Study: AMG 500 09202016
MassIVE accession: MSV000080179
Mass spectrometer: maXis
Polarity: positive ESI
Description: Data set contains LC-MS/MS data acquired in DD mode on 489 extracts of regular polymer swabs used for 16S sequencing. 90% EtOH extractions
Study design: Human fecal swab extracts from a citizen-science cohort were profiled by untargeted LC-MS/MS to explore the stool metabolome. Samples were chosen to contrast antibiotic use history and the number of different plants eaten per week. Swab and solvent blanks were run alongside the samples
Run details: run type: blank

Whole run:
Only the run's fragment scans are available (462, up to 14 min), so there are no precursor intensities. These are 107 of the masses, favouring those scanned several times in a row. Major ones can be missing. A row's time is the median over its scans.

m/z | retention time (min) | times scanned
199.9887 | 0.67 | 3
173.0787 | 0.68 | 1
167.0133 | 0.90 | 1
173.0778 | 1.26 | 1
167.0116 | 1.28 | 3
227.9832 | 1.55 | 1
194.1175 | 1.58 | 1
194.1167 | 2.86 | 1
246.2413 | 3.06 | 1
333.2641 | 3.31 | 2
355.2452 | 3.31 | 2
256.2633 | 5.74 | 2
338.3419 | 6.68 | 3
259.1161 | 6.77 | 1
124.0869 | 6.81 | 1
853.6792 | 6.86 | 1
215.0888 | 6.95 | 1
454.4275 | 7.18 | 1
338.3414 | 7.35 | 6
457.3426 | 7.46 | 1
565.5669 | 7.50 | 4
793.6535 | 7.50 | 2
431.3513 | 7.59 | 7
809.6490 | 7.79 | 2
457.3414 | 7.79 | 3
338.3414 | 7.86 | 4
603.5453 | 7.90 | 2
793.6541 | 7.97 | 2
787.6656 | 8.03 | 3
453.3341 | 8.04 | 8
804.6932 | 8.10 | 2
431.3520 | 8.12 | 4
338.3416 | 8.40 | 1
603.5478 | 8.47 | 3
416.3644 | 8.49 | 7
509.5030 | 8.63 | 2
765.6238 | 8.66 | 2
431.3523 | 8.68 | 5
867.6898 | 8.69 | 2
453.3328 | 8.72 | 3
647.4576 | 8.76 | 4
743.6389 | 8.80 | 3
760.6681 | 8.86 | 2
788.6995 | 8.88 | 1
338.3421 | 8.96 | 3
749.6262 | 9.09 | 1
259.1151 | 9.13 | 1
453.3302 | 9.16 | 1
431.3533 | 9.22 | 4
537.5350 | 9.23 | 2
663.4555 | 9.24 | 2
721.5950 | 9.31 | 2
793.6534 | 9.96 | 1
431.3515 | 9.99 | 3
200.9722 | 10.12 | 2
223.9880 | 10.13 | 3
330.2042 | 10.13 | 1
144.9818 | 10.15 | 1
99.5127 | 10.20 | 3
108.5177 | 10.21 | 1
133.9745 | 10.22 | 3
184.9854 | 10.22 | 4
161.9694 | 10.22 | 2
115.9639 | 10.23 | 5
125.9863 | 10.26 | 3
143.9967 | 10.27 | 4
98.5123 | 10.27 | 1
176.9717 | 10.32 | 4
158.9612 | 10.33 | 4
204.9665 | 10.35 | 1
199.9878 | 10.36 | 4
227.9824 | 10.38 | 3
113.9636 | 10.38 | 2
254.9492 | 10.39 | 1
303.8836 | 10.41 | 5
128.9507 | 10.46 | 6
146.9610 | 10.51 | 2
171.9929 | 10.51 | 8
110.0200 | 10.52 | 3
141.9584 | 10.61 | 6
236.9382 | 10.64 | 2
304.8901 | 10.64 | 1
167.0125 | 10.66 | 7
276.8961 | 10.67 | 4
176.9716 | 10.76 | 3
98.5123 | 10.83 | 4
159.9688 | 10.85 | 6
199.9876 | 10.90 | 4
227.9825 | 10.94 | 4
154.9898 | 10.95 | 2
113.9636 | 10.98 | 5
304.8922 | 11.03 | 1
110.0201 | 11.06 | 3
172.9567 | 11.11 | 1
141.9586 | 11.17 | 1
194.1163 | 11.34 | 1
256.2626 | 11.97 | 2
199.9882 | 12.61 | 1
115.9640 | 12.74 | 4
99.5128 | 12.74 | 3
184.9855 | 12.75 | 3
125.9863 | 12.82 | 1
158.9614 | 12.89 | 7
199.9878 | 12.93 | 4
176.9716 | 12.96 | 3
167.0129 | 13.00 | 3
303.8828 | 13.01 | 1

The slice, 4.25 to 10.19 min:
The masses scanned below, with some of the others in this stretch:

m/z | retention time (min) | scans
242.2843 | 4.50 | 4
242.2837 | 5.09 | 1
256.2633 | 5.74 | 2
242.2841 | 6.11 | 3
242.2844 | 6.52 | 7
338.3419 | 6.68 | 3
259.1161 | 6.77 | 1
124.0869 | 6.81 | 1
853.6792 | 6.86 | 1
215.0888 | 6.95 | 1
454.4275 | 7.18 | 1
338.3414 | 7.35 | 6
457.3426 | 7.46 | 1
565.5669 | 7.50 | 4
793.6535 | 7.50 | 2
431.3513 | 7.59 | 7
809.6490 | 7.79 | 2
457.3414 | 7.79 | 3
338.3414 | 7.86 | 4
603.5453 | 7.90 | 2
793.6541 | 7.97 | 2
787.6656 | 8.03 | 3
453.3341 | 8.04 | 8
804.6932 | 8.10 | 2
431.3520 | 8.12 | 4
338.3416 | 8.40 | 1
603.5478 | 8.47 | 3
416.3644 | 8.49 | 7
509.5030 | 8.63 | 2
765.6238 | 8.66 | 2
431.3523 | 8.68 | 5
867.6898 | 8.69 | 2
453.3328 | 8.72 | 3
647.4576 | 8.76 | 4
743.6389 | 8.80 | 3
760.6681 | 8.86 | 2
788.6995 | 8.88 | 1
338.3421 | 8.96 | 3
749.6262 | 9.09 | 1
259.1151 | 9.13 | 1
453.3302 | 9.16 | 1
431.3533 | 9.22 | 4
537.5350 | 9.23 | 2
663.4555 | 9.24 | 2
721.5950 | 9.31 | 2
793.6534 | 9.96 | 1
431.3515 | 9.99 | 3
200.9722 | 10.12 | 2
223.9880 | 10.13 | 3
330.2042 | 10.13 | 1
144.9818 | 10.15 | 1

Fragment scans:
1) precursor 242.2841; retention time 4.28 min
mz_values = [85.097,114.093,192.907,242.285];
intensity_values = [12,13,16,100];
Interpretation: Composition C16H36N+; not identified further.

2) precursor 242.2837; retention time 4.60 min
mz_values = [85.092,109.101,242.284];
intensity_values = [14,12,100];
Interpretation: Ion formula probably C16H36N+. A better scan would help confirm this.

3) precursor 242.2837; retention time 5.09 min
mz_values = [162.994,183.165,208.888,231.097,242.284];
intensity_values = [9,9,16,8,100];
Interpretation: Composition C16H36N+; not identified further.

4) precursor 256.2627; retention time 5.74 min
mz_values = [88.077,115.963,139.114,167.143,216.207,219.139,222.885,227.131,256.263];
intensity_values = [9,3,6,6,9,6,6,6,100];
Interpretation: Ion formula probably C16H34NO+.

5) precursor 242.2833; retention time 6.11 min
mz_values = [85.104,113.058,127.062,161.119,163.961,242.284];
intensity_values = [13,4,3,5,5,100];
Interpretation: Ion formula probably C16H36N+.

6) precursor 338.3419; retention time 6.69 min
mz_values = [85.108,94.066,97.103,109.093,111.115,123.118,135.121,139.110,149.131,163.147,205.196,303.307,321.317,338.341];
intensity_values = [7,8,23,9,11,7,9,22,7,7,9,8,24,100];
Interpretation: Composition C22H44NO+; not identified further. A better scan would help confirm this.

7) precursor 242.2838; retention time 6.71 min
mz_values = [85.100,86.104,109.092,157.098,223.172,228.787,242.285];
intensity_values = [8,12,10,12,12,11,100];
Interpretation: Ion formula probably C16H36N+.

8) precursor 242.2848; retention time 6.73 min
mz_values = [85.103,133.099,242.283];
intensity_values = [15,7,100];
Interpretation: Composition C16H36N+; not identified further. A better scan would help confirm this.

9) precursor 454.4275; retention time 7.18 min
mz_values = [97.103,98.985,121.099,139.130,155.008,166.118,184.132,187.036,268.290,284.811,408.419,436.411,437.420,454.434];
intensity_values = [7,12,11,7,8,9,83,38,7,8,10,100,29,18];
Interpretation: Ion formula probably C28H56NO3+.
Peaks: 184.132 = C10H18NO2+ | 408.419 = C27H54NO+ | 436.411 = C28H54NO2+

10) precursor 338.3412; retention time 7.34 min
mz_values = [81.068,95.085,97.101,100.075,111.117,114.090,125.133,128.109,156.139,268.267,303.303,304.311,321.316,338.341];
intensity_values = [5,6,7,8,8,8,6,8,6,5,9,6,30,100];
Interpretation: Probably FA 22:1 amide, C22H43NO, as [M+H]+.
Peaks: 95.085 = C7H11+ | 97.101 = C7H13+ | 100.075 = C5H10NO+ | 111.117 = C8H15+ | 125.133 = C9H17+ | 156.139 = C9H18NO+ | 303.303 = C22H39+ | 321.316 = C22H41O+ | 338.341 = C22H44NO+ precursor

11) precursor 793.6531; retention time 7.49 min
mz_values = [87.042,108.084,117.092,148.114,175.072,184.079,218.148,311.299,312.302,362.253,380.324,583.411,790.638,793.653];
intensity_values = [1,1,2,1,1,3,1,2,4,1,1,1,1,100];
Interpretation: Unassigned.

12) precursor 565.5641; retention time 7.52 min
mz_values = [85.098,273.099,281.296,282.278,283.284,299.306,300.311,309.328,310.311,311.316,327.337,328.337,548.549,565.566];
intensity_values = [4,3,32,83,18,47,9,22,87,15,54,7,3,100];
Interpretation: Likely N-[2-(hexadecanoylamino)ethyl]octadecanamide, CCCCCCCCCCCCCCCCCC(=O)NCCNC(=O)CCCCCCCCCCCCCCC or a close isomer (C36H72N2O2, [M+H]+).
Peaks: 281.296 = C18H37N2+ | 282.278 = C18H36NO+ | 299.306 = C18H39N2O+ | 310.311 = C20H40NO+ | 327.337 = C20H43N2O+ | 565.566 = C36H73N2O2+ precursor

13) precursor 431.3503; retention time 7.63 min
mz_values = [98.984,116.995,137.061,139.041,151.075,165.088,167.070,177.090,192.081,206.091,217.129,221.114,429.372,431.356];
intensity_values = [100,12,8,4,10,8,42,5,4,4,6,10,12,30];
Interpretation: Ion formula probably C28H47O3+. A better scan would help confirm this. Much of the strong signal is not assigned to this ion.

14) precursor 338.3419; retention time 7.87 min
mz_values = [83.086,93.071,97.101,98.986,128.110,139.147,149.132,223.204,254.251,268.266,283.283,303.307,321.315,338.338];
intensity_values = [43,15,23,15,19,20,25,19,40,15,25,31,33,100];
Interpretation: Precursor loses NH3 to 321.315.

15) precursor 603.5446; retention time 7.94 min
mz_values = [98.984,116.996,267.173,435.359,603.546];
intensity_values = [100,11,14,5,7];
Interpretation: Ranked ion formulas (unconfirmed): C36H76O4P+, score 0.21.

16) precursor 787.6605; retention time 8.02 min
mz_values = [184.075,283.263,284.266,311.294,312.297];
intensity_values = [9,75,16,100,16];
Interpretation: [M+H]+ of C46H90O9; a weak lead is CCCCCCCCCCCCCCCCCC(=O)OCCOCCOCCOCCOCCOCCOC(=O)CCCCCCCCCCCCCCC or something close to it.
Peaks: 283.263 = C18H35O2+ | 311.294 = C20H39O2+

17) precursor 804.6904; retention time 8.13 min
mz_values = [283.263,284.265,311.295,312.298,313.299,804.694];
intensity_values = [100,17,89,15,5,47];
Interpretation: Comes out with scan 16, and together they fit one molecule, C46H90O9, as [M+H]+ there and [M+NH4]+ here. Likely CCCCCCCCCCCCCCCCCC(=O)OCCOCCOCCOCCOCCOCCOC(=O)CCCCCCCCCCCCCCC or a close isomer (C46H90O9, [M+NH4]+).
Peaks: 283.263 = C18H35O2+ | 311.295 = C20H39O2+ | 804.694 = C46H94NO9+ precursor

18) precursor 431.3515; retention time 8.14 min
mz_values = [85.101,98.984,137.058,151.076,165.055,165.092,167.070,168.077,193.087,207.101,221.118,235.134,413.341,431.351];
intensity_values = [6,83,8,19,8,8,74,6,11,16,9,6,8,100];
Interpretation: Ion formula probably C28H47O3+. A better scan would help confirm this.
Peaks: 85.101 = C6H13+ | 151.076 = C9H11O2+ | 165.055 = C9H9O3+ | 167.070 = C9H11O3+ | 193.087 = C11H13O3+ | 207.101 = C12H15O3+ | 221.118 = C13H17O3+ | 235.134 = C14H19O3+ | 413.341 = C28H45O2+ | 431.351 = C28H47O3+ precursor

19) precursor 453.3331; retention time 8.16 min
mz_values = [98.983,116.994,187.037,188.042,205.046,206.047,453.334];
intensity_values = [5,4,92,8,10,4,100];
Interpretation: Ion formula probably C28H46NaO3+.
Peaks: 187.037 = C9H8NaO3+ | 453.334 = C28H46NaO3+ precursor
Chance of each structure for C28H46O3 [M+Na]+: Cc1c(O)cc2c(c1C=O)OC(C)(CCCC(C)CCCC(C)CCCC(C)C)CC2: 0.11 | Cc1cc(O)c(C=O)c2c1OC(C)(CCCC(C)CCCC(C)CCCC(C)C)CC2: 0.10 | CC(=O)c1c(O)ccc2c1OC(C)(CCCC(C)CCCC(C)CCCC(C)C)CC2: 0.06 | CC(=O)c1cc2c(cc1O)OC(C)(CCCC(C)CCCC(C)CCCC(C)C)CC2: 0.04 | none of these: 0.69

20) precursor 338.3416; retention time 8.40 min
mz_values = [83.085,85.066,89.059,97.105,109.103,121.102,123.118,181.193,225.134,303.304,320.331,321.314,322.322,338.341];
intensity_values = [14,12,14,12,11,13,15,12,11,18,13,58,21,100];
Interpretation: Likely formula C22H43NO ([M+H]+, ion C22H44NO+).

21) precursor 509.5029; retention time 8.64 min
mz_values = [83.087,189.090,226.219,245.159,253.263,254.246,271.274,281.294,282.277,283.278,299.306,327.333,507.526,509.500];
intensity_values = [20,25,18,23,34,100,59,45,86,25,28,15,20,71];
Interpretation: Composition C32H65N2O2+; not identified further. A better scan would help confirm this.

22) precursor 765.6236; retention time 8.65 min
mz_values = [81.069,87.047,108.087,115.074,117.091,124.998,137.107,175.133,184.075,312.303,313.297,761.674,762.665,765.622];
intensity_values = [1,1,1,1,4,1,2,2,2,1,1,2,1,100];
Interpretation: Unassigned.

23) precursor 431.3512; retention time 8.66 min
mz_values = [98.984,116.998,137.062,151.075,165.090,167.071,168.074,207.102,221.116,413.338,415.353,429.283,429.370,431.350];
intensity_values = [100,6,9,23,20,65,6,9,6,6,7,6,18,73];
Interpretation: Ion formula probably C28H47O3+. A better scan would help confirm this.

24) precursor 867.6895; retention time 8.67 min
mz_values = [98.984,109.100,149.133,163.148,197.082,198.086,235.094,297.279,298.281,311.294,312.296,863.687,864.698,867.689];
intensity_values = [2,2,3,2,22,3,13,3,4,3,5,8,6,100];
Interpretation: No annotation.

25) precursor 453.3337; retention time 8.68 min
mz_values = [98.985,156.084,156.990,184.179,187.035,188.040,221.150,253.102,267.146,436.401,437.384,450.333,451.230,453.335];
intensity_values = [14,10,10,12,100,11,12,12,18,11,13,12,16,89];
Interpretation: Ion formula probably C28H46NaO3+. This ion alone may not settle the call.
Peaks: 187.035 = C9H8NaO3+ | 221.150 = C12H22NaO2+ | 453.335 = C28H46NaO3+ precursor

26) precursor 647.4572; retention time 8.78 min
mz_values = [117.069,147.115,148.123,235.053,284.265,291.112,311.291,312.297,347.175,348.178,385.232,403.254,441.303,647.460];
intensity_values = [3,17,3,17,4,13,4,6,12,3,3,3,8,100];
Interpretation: Ion formula probably C42H64O3P+. A better scan would help confirm this.

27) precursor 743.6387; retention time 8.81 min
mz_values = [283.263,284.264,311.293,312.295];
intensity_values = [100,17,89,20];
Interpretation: Ion formula probably C44H87O8+.
Peaks: 283.263 = C18H35O2+ | 311.293 = C20H39O2+
Chance of each structure for C44H86O8 [M+H]+: CCCCCCCCCCCCCCCCCC(=O)OCCOCCOCCOCCOCCOC(=O)CCCCCCCCCCCCCCC: 0.45 | none of these: 0.55

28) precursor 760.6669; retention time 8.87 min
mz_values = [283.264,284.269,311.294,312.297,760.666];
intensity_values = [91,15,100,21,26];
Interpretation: [M+NH4]+ of C44H86O8; a weak lead is CCCCCCCCCCCCCCCCCC(=O)OCCOCCOCCOCCOCCOC(=O)CCCCCCCCCCCCCCC or something close to it. Class: Glycerolipids.
Peaks: 283.264 = C18H35O2+ | 311.294 = C20H39O2+ | 760.666 = C44H90NO8+ precursor

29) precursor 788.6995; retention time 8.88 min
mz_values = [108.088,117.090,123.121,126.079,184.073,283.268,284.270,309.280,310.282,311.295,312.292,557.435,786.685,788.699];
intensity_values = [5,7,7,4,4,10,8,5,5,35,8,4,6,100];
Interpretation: Ion formula probably C46H94NO8+. This ion alone may not settle the call.

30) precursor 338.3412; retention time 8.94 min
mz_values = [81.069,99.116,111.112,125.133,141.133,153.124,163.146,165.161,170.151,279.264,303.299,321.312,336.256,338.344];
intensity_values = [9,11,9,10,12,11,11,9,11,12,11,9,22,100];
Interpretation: Composition C22H44NO+; not identified further. A better scan would help confirm this.

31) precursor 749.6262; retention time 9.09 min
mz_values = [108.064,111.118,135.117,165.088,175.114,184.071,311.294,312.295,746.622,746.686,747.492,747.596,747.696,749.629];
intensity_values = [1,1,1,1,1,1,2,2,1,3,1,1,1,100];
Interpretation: No confident match or formula.

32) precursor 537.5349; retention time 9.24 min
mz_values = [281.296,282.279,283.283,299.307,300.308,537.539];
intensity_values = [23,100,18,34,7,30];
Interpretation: [M+H]+ of C34H68N2O2; a weak lead is N-[2-(hexadecanoylamino)ethyl]hexadecanamide, CCCCCCCCCCCCCCCC(=O)NCCNC(=O)CCCCCCCCCCCCCCC or something close to it. Class: Fatty Acyls.
Peaks: 281.296 = C18H37N2+ | 282.279 = C18H36NO+ | 299.307 = C18H39N2O+ | 537.539 = C34H69N2O2+ precursor

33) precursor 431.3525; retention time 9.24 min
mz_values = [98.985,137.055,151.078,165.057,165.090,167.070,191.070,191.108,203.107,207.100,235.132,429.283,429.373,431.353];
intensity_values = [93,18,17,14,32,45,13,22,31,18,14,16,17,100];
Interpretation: Ion formula probably C28H47O3+.

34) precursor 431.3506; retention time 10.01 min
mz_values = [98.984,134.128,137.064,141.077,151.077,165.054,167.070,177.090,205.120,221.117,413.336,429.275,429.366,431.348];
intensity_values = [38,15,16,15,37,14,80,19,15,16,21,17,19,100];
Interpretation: Unassigned.

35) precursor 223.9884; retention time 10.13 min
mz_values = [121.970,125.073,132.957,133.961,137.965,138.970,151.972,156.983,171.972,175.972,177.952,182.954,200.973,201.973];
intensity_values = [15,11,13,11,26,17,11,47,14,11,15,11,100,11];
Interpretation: Likely inorganic or metal-containing ion. A better scan would help confirm this.

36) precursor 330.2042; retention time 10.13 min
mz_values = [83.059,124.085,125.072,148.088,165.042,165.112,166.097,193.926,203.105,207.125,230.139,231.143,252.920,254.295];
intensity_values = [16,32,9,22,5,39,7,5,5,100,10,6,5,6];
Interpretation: Unknown.

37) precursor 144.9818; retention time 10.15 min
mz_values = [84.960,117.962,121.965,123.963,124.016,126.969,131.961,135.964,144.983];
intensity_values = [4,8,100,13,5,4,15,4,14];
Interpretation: Likely inorganic or metal-containing ion.

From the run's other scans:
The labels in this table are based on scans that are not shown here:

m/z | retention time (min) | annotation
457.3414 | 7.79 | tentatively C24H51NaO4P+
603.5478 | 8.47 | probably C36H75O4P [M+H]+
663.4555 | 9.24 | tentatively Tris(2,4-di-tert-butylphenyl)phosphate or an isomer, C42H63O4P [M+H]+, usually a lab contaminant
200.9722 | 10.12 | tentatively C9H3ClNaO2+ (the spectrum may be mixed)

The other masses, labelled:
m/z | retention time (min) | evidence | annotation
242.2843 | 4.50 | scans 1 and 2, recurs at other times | probably C16H36N+ (perhaps background, or a peak's tail)
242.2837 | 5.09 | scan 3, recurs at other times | probably C16H36N+ (perhaps background, or a peak's tail)
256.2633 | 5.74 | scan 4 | tentatively C16H34NO+
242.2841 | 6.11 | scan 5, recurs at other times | tentatively C16H36N+ (perhaps background, or a peak's tail)
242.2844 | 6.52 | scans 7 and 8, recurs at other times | tentatively C16H36N+ (perhaps background, or a peak's tail)
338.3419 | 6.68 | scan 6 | probably C22H44NO+
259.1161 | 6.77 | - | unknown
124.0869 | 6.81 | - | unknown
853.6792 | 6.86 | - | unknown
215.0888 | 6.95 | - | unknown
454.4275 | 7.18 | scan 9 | tentatively C28H56NO3+
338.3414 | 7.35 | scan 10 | likely FA 22:1 amide, C22H43NO [M+H]+, usually a lab contaminant
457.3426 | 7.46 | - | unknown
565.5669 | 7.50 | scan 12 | likely N-[2-(hexadecanoylamino)ethyl]octadecanamide or an isomer, C36H72N2O2 [M+H]+, usually a lab contaminant
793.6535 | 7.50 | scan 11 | unknown
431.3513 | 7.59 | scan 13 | tentatively C28H47O3+ (the spectrum may be mixed)
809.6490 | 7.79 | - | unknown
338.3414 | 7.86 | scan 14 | unknown
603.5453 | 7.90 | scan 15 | unknown
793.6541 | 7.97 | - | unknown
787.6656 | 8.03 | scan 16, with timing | probably [M+H]+ of the molecule that gives 804.6932 (C46H90O9), usually a lab contaminant
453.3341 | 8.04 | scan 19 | tentatively C28H46NaO3+
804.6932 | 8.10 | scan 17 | likely CCCCCCCCCCCCCCCCCC(=O)OCCOCCOCCOCCOCCOCCOC(=O)CCCCCCCCCCCCCCC or an isomer, C46H90O9 [M+NH4]+, usually a lab contaminant
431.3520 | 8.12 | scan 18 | tentatively C28H47O3+
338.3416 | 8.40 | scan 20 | probably C22H43NO [M+H]+
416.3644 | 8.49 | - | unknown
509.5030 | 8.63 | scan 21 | probably C32H65N2O2+
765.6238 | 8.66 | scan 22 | unknown
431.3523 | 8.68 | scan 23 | tentatively C28H47O3+
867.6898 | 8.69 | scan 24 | unknown
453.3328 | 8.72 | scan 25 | tentatively C28H46NaO3+
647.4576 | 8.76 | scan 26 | tentatively C42H64O3P+
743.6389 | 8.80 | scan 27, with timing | probably [M+H]+ of the molecule that gives 760.6681 (C44H86O8), usually a lab contaminant
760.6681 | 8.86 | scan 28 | tentatively CCCCCCCCCCCCCCCCCC(=O)OCCOCCOCCOCCOCCOC(=O)CCCCCCCCCCCCCCC or an isomer, C44H86O8 [M+NH4]+, usually a lab contaminant
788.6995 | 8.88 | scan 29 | tentatively C46H94NO8+
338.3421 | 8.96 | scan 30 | probably C22H44NO+
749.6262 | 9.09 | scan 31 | unknown
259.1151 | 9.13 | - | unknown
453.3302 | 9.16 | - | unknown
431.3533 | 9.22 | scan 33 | tentatively C28H47O3+
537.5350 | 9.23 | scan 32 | tentatively N-[2-(hexadecanoylamino)ethyl]hexadecanamide or an isomer, C34H68N2O2 [M+H]+, usually a lab contaminant
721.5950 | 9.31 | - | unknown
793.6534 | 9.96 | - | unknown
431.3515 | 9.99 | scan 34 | unknown
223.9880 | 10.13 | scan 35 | probably an inorganic or metal-containing ion
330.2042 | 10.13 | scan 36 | unknown
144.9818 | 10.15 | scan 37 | probably an inorganic or metal-containing ion

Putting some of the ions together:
- At 8.10 min, 2 masses probably come from one molecule, likely CCCCCCCCCCCCCCCCCC(=O)OCCOCCOCCOCCOCCOCCOC(=O)CCCCCCCCCCCCCCC or an isomer (C46H90O9), usually a lab contaminant: 804.6932 [M+NH4]+ and 787.6656 [M+H]+.
- At 8.86 min, 2 masses probably come from one molecule, tentatively CCCCCCCCCCCCCCCCCC(=O)OCCOCCOCCOCCOCCOC(=O)CCCCCCCCCCCCCCC or an isomer (C44H86O8), usually a lab contaminant: 760.6681 [M+NH4]+ and 743.6389 [M+H]+.